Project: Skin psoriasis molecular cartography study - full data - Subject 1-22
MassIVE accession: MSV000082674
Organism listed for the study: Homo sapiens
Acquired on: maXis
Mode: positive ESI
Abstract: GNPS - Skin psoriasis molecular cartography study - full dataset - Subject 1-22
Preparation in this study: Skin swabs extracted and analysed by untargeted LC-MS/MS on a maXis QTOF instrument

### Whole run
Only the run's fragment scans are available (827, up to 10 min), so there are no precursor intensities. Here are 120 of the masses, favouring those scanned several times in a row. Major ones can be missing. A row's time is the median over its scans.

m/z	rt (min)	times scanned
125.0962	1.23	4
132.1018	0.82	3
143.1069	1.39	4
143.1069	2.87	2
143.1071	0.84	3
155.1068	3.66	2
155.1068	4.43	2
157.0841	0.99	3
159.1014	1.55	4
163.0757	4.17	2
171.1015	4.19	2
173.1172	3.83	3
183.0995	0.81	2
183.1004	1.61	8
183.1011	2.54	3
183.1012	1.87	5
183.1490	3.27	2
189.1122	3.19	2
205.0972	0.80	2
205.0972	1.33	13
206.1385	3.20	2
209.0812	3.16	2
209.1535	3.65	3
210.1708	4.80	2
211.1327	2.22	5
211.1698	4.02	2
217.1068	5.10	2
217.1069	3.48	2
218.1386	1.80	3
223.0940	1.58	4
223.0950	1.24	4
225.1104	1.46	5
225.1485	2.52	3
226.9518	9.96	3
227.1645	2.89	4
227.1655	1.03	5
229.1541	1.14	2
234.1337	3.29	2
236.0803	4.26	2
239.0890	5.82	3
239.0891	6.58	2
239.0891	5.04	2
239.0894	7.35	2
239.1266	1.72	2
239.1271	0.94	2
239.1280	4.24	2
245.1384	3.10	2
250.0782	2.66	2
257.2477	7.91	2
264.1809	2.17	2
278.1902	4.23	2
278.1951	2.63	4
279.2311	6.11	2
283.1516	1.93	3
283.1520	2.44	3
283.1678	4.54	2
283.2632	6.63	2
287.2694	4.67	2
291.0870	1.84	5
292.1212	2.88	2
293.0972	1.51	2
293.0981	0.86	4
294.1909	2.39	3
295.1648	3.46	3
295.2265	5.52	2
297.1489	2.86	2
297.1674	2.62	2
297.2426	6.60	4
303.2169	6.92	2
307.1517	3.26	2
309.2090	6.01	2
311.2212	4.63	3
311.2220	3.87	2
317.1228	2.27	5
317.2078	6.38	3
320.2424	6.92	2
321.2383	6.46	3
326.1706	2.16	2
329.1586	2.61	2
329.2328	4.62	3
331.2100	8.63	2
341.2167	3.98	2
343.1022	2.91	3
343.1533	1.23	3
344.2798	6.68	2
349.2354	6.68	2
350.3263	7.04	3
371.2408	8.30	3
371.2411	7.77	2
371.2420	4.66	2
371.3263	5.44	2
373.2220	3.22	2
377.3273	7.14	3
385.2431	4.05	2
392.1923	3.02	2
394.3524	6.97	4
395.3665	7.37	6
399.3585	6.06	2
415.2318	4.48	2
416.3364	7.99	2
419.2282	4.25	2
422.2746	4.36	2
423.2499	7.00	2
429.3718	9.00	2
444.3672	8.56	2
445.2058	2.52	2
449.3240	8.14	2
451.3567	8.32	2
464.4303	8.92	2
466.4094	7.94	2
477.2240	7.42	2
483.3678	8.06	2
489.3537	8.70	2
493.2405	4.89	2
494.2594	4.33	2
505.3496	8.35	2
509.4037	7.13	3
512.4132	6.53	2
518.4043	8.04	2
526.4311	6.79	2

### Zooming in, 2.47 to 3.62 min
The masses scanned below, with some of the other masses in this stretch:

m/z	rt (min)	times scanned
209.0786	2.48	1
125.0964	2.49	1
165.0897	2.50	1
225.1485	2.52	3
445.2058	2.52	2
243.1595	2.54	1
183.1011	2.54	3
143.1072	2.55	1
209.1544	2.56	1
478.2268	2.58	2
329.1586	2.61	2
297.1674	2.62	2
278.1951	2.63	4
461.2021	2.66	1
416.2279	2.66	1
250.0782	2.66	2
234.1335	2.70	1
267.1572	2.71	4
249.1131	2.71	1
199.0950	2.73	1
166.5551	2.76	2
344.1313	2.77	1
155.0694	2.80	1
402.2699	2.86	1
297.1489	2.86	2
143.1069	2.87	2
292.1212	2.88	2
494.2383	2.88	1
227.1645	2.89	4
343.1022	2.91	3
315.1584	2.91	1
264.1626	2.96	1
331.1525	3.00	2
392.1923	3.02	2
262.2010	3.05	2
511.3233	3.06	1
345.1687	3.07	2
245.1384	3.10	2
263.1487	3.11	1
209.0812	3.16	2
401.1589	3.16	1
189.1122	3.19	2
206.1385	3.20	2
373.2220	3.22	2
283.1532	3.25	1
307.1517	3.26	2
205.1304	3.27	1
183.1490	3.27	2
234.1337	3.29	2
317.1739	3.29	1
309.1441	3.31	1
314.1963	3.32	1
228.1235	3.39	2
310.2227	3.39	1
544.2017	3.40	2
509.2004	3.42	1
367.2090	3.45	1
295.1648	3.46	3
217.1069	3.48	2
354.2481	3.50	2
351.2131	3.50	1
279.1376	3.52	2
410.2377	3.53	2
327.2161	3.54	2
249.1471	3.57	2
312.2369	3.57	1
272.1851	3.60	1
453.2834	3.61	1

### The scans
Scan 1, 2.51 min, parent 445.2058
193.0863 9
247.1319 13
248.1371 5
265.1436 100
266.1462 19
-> C21H32O10, [M+H]+: CC(C=CC1(O)C2(C)COC1(C)CC(OC1OC(CO)C(O)C(O)C1O)C2)=CC(=O)O or an isomer (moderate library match).

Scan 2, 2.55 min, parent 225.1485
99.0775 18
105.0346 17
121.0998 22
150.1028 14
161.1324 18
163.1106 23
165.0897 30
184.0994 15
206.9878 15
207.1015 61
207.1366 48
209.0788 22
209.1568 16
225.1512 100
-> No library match. Formula: undetermined. Mass differences fit CH2O2 + H2O to 161.1324. Low-mass fragments fit 161.1324 C12H17+.

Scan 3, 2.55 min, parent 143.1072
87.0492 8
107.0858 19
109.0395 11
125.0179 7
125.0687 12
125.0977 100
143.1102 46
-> Ion formula C8H15O2+; adduct and structure open. Another ion of the same compound would help confirm this.

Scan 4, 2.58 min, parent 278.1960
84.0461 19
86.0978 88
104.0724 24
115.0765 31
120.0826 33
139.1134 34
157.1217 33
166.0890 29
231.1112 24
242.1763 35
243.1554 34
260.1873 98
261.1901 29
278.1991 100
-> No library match. Formula: undetermined. Mass differences fit 2 H2O to 242.1763.

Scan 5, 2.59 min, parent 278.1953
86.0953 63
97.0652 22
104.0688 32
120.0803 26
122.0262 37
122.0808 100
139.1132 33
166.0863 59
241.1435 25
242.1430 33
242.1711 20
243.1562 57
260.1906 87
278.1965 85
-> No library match. Formula: undetermined. Low-mass fragments fit 122.0808 C4H12NO3+, 120.0803 C8H10N+, 86.0953 C5H12N+.

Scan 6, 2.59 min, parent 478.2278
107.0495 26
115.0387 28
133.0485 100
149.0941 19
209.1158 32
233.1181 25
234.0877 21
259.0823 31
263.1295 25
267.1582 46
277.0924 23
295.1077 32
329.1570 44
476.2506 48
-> Likely CC(CCc1ccc(O)cc1)OC1OC(COC2OCC(O)(CO)C2O)C(O)C(O)C1O or a close isomer (C21H32O11, [M+NH4]+). Estimated probability 0.75.
Ranked candidates for C21H32O11 [M+NH4]+: 24% CC(CCc1ccc(O)cc1)OC1OC(COC2OCC(O)(CO)C2O)C(O)C(O)C1O; 5% CC(CCc1ccc(O)cc1)OC1OC(COC2OC(CO)C(O)C2O)C(O)C(O)C1O; 4% CC(O)CCc1ccc(OC2OC(COC3OC(CO)C(O)C3O)C(O)C(O)C2O)cc1; 3% Cc1cc(OC2OC(COC3OCC(O)(CO)C3O)C(O)C(O)C2O)c(C(C)C)cc1O; 3% CC(CCc1cccc(O)c1)OC1OC(COC2OCC(O)(CO)C2O)C(O)C(O)C1O (in silico); 61% something else

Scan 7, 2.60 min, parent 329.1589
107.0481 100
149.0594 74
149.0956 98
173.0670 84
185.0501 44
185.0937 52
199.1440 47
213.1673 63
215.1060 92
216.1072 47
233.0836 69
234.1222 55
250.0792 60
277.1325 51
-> Tentative composition C16H25O7+. Some main peaks are unassigned, so the spectrum may be mixed.

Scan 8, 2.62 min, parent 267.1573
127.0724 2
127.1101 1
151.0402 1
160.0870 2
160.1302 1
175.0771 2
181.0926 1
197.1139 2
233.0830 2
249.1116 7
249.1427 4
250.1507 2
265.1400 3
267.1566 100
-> Tentative composition C15H23O4+. This scan alone may not settle the call.

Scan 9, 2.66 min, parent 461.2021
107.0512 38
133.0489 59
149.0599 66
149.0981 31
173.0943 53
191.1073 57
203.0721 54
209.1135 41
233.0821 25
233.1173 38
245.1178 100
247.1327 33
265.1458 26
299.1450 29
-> Elutes with scan 6, and the two masses fit one molecule, C21H32O11, as [M+NH4]+ there and [M+H]+ here. Assigned ions: 245.1178 C15H17O3+, 149.0599 C9H9O2+, 133.0489 C5H9O4+. Likely CC(CCc1ccc(O)cc1)OC1OC(COC2OCC(O)(CO)C2O)C(O)C(O)C1O or a close isomer (C21H32O11, [M+H]+).

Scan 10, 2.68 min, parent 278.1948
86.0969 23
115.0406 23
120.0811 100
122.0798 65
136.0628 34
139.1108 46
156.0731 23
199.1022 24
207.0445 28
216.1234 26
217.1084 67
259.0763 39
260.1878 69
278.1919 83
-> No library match. Formula: undetermined. Low-mass fragments fit 122.0798 C4H12NO3+, 120.0811 C8H10N+, 86.0969 C5H12N+.

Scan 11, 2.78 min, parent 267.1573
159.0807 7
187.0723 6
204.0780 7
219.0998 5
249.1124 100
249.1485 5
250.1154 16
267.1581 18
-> Tentative composition C15H23O4+. This scan alone may not settle the call. Some main peaks are unassigned, so the spectrum may be mixed.

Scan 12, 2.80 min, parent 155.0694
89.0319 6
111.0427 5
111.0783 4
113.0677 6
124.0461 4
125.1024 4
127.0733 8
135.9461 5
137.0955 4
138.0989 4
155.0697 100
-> Tentative composition C8H11O3+. Possibly formed in the source.

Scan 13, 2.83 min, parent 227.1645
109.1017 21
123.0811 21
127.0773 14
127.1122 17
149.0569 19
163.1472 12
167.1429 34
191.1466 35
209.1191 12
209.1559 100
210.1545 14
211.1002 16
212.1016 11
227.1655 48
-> Likely formula C13H22O3 ([M+H]+, ion C13H23O3+).

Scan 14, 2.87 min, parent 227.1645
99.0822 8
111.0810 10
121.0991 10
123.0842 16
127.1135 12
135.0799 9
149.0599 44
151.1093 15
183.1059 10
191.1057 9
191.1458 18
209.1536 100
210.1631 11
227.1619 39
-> Likely formula C13H22O3 ([M+H]+, ion C13H23O3+).

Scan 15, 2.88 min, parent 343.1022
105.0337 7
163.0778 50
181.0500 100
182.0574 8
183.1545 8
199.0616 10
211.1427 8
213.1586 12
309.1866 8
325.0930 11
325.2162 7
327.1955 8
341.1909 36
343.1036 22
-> Fragment formulas: 325.0930 C15H17O8+, 181.0500 C9H9O4+, 105.0337 C7H5O+. Tentative composition C15H19O9+. Estimated probability 0.61.

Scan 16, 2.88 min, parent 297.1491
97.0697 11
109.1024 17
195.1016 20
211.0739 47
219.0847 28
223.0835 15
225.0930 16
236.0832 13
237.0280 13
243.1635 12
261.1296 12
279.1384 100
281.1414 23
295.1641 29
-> Ion formula C19H21O3+; adduct and structure open.

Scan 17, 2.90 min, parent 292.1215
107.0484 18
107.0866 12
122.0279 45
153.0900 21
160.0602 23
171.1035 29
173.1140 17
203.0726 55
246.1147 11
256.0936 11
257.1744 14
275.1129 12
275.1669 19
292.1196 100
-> Likely formula C12H21NO5S ([M+H]+, ion C12H22NO5S+). Estimated probability 0.79. Class: Carboxylic acids and derivatives.

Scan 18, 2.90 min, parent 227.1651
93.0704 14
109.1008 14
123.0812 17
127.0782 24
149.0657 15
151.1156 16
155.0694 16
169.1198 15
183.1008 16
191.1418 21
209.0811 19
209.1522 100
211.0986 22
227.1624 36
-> Tentative composition C13H23O3+. Estimated probability 0.83.

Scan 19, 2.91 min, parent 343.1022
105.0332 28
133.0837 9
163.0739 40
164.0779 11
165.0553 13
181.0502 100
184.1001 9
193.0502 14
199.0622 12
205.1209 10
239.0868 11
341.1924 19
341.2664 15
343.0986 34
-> Tentative composition C15H19O9+. Estimated probability 0.75.

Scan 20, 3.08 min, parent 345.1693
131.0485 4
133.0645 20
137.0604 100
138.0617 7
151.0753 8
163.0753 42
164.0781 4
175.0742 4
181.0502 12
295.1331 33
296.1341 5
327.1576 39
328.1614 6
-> Ion formula C20H25O5+; adduct and structure open. Estimated probability 1.00.

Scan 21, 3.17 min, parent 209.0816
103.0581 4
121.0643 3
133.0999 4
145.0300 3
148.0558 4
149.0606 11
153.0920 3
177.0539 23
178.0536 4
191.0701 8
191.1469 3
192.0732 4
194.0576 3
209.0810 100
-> Ion formula C11H13O4+; adduct and structure open. Estimated probability 0.98.

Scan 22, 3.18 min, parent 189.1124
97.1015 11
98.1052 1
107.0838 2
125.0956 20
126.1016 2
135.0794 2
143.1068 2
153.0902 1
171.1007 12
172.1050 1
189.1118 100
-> Fragment formulas: 171.1007 C9H15O3+, 125.0956 C8H13O+. [M+H]+ of Azelaic acid (C9H16O4); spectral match. O=C(O)CCCCCCCC(=O)O. Class: Lipids and lipid-like molecules > Fatty Acyls.

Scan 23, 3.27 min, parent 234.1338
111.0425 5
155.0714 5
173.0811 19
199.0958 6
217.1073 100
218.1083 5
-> Ion formula C10H20NO5+; adduct and structure open. Estimated probability 1.00.

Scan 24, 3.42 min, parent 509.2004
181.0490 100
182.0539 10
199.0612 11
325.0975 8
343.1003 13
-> Likely formula C25H32O11 ([M+H]+, ion C25H33O11+). Estimated probability 0.96. Class: Tannins.

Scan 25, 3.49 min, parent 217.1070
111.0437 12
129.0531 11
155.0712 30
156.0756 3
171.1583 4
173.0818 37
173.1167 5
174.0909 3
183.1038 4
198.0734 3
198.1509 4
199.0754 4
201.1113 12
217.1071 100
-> Tentative composition C10H17O5+. Possibly formed in the source. Estimated probability 0.77.

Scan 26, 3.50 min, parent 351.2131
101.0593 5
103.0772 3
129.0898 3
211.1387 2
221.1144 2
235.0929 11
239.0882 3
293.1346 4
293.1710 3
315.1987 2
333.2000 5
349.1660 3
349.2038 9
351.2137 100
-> Tentative composition C18H32NaO5+. The call may need more than this one scan.

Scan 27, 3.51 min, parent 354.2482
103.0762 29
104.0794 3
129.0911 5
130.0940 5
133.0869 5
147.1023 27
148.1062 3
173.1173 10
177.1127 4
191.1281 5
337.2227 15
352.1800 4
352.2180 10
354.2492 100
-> Fragments: 337.2227 C16H33O7+, 147.1023 C7H15O3+, 103.0762 C5H11O2+. Likely formula C16H32O7 ([M+NH4]+, ion C16H36NO7+). Estimated probability 0.94. Class: Organooxygen compounds.
Ranked candidates for C16H32O7 [M+NH4]+: 30% C=CCOCCOCCOCCOCCOCCOCCOC; 70% something else

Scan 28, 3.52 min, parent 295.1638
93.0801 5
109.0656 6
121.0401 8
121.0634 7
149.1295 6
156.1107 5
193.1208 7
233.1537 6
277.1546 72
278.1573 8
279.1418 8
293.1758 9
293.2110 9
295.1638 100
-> Tentative composition C15H23N2O4+. This scan alone may not settle the call. Estimated probability 0.73.

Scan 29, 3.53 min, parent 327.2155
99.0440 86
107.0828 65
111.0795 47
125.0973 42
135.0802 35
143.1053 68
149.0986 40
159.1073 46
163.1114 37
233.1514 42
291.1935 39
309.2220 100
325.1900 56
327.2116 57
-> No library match. Formula: undetermined. Mass differences fit 2 H2O to 291.1935.

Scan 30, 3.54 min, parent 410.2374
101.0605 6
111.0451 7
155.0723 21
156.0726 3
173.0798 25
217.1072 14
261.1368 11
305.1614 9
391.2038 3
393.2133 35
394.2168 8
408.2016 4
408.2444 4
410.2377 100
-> Assigned product ions: 393.2133 C18H33O9+, 173.0798 C8H13O4+. Tentative composition C18H36NO9+. Estimated probability 0.90.

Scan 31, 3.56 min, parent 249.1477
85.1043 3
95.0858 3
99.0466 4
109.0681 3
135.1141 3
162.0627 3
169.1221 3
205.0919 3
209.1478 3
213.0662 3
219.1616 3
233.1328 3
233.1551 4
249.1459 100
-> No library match. Formula: undetermined. Low-mass fragments fit 95.0858 C7H11+.

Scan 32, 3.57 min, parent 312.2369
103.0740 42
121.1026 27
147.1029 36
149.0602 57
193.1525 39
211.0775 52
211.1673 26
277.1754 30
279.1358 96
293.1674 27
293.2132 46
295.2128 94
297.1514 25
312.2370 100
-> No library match. Formula: undetermined.

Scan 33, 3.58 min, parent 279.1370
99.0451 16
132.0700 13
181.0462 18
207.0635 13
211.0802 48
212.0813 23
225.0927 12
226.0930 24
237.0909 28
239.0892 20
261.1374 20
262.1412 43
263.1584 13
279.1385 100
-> Tentative composition C19H19O2+. This scan alone may not settle the call. Some main peaks are unassigned, so the spectrum may be mixed.

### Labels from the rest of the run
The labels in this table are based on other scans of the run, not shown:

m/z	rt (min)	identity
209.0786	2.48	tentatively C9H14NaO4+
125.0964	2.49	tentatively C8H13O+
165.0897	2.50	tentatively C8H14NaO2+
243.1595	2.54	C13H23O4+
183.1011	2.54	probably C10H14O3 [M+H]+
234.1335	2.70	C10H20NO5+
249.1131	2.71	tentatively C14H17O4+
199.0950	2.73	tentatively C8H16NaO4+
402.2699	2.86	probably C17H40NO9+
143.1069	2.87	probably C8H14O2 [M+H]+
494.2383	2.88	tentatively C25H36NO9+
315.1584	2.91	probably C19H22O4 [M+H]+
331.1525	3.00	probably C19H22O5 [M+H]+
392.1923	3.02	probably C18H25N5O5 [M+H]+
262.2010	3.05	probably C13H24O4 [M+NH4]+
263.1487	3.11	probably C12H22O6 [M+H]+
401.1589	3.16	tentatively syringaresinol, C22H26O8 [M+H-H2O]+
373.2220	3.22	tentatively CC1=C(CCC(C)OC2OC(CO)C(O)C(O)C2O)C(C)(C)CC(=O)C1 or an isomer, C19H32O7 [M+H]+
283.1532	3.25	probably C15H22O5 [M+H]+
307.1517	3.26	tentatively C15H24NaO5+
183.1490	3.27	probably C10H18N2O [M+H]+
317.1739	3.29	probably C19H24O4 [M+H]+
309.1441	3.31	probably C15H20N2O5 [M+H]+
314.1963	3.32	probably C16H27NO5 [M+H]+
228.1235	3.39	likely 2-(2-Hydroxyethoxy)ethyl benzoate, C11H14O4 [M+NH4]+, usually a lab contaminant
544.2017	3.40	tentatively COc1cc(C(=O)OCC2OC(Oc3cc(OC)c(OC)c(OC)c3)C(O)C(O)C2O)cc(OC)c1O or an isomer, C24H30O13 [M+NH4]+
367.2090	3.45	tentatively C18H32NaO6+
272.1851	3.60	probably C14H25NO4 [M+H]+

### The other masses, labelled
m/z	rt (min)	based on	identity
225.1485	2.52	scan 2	not assigned
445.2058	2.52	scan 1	tentatively CC(C=CC1(O)C2(C)COC1(C)CC(OC1OC(CO)C(O)C(O)C1O)C2)=CC(=O)O or an isomer, C21H32O10 [M+H]+
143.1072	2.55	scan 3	probably C8H15O2+
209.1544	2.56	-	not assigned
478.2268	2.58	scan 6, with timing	probably [M+NH4]+ of the molecule that gives 461.2021 (C21H32O11)
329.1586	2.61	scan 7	tentatively C16H25O7+ (the spectrum may be mixed)
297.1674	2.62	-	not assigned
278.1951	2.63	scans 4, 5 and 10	not assigned
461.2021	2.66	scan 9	likely CC(CCc1ccc(O)cc1)OC1OC(COC2OCC(O)(CO)C2O)C(O)C(O)C1O or an isomer, C21H32O11 [M+H]+
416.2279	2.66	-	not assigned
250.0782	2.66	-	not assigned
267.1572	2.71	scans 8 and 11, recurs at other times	tentatively C15H23O4+ (perhaps background, or a peak's tail)
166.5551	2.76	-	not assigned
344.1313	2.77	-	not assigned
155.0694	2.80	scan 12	tentatively C8H11O3+
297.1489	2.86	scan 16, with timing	probably [M+H-H2O]+ of the molecule that gives 315.1584 (C19H22O4)
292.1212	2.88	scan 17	probably C12H21NO5S [M+H]+
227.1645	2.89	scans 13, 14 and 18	probably C13H22O3 [M+H]+
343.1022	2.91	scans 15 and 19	tentatively C15H19O9+
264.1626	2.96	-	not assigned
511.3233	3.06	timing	probably [2M+Na]+ of the molecule that gives 262.2010 (C13H24O4)
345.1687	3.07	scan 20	C20H25O5+
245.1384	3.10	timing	probably [M+H-H2O]+ of the molecule that gives 263.1487 (C12H22O6)
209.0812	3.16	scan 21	C11H13O4+
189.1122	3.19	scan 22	putatively Azelaic acid, C9H16O4 [M+H]+
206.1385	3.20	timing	probably [M+NH4]+ of the molecule that gives 189.1122 (putatively Azelaic acid)
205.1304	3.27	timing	probably [M+Na]+ of the molecule that gives 183.1490 (C10H18N2O)
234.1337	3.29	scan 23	C10H20NO5+
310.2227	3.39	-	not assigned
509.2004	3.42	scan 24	probably C25H32O11 [M+H]+
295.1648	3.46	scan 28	tentatively C15H23N2O4+
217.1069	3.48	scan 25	tentatively C10H17O5+
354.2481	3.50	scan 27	probably C16H32O7 [M+NH4]+
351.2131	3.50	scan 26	tentatively C18H32NaO5+
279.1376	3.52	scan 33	tentatively C19H19O2+ (the spectrum may be mixed)
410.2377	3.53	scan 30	tentatively C18H36NO9+
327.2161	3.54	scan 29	not assigned
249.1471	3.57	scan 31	not assigned
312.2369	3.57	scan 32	not assigned
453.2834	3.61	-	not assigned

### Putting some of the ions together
- At 2.66 min, 2 masses probably come from one molecule, likely CC(CCc1ccc(O)cc1)OC1OC(COC2OCC(O)(CO)C2O)C(O)C(O)C1O or an isomer (C21H32O11): 461.2021 [M+H]+ and 478.2268 [M+NH4]+.
- At 2.91 min, 2 masses probably come from one molecule, C19H22O4: 315.1584 [M+H]+ and 297.1489 [M+H-H2O]+.
- At 3.05 min, 2 masses probably come from one molecule, C13H24O4: 262.2010 [M+NH4]+ and 511.3233 [2M+Na]+.
- At 3.11 min, 2 masses probably come from one molecule, C12H22O6: 263.1487 [M+H]+ and 245.1384 [M+H-H2O]+.
- At 3.19 min, 2 masses probably come from one molecule, putatively Azelaic acid (C9H16O4): 189.1122 [M+H]+ and 206.1385 [M+NH4]+.
- At 3.27 min, 2 masses probably come from one molecule, C10H18N2O: 183.1490 [M+H]+ and 205.1304 [M+Na]+.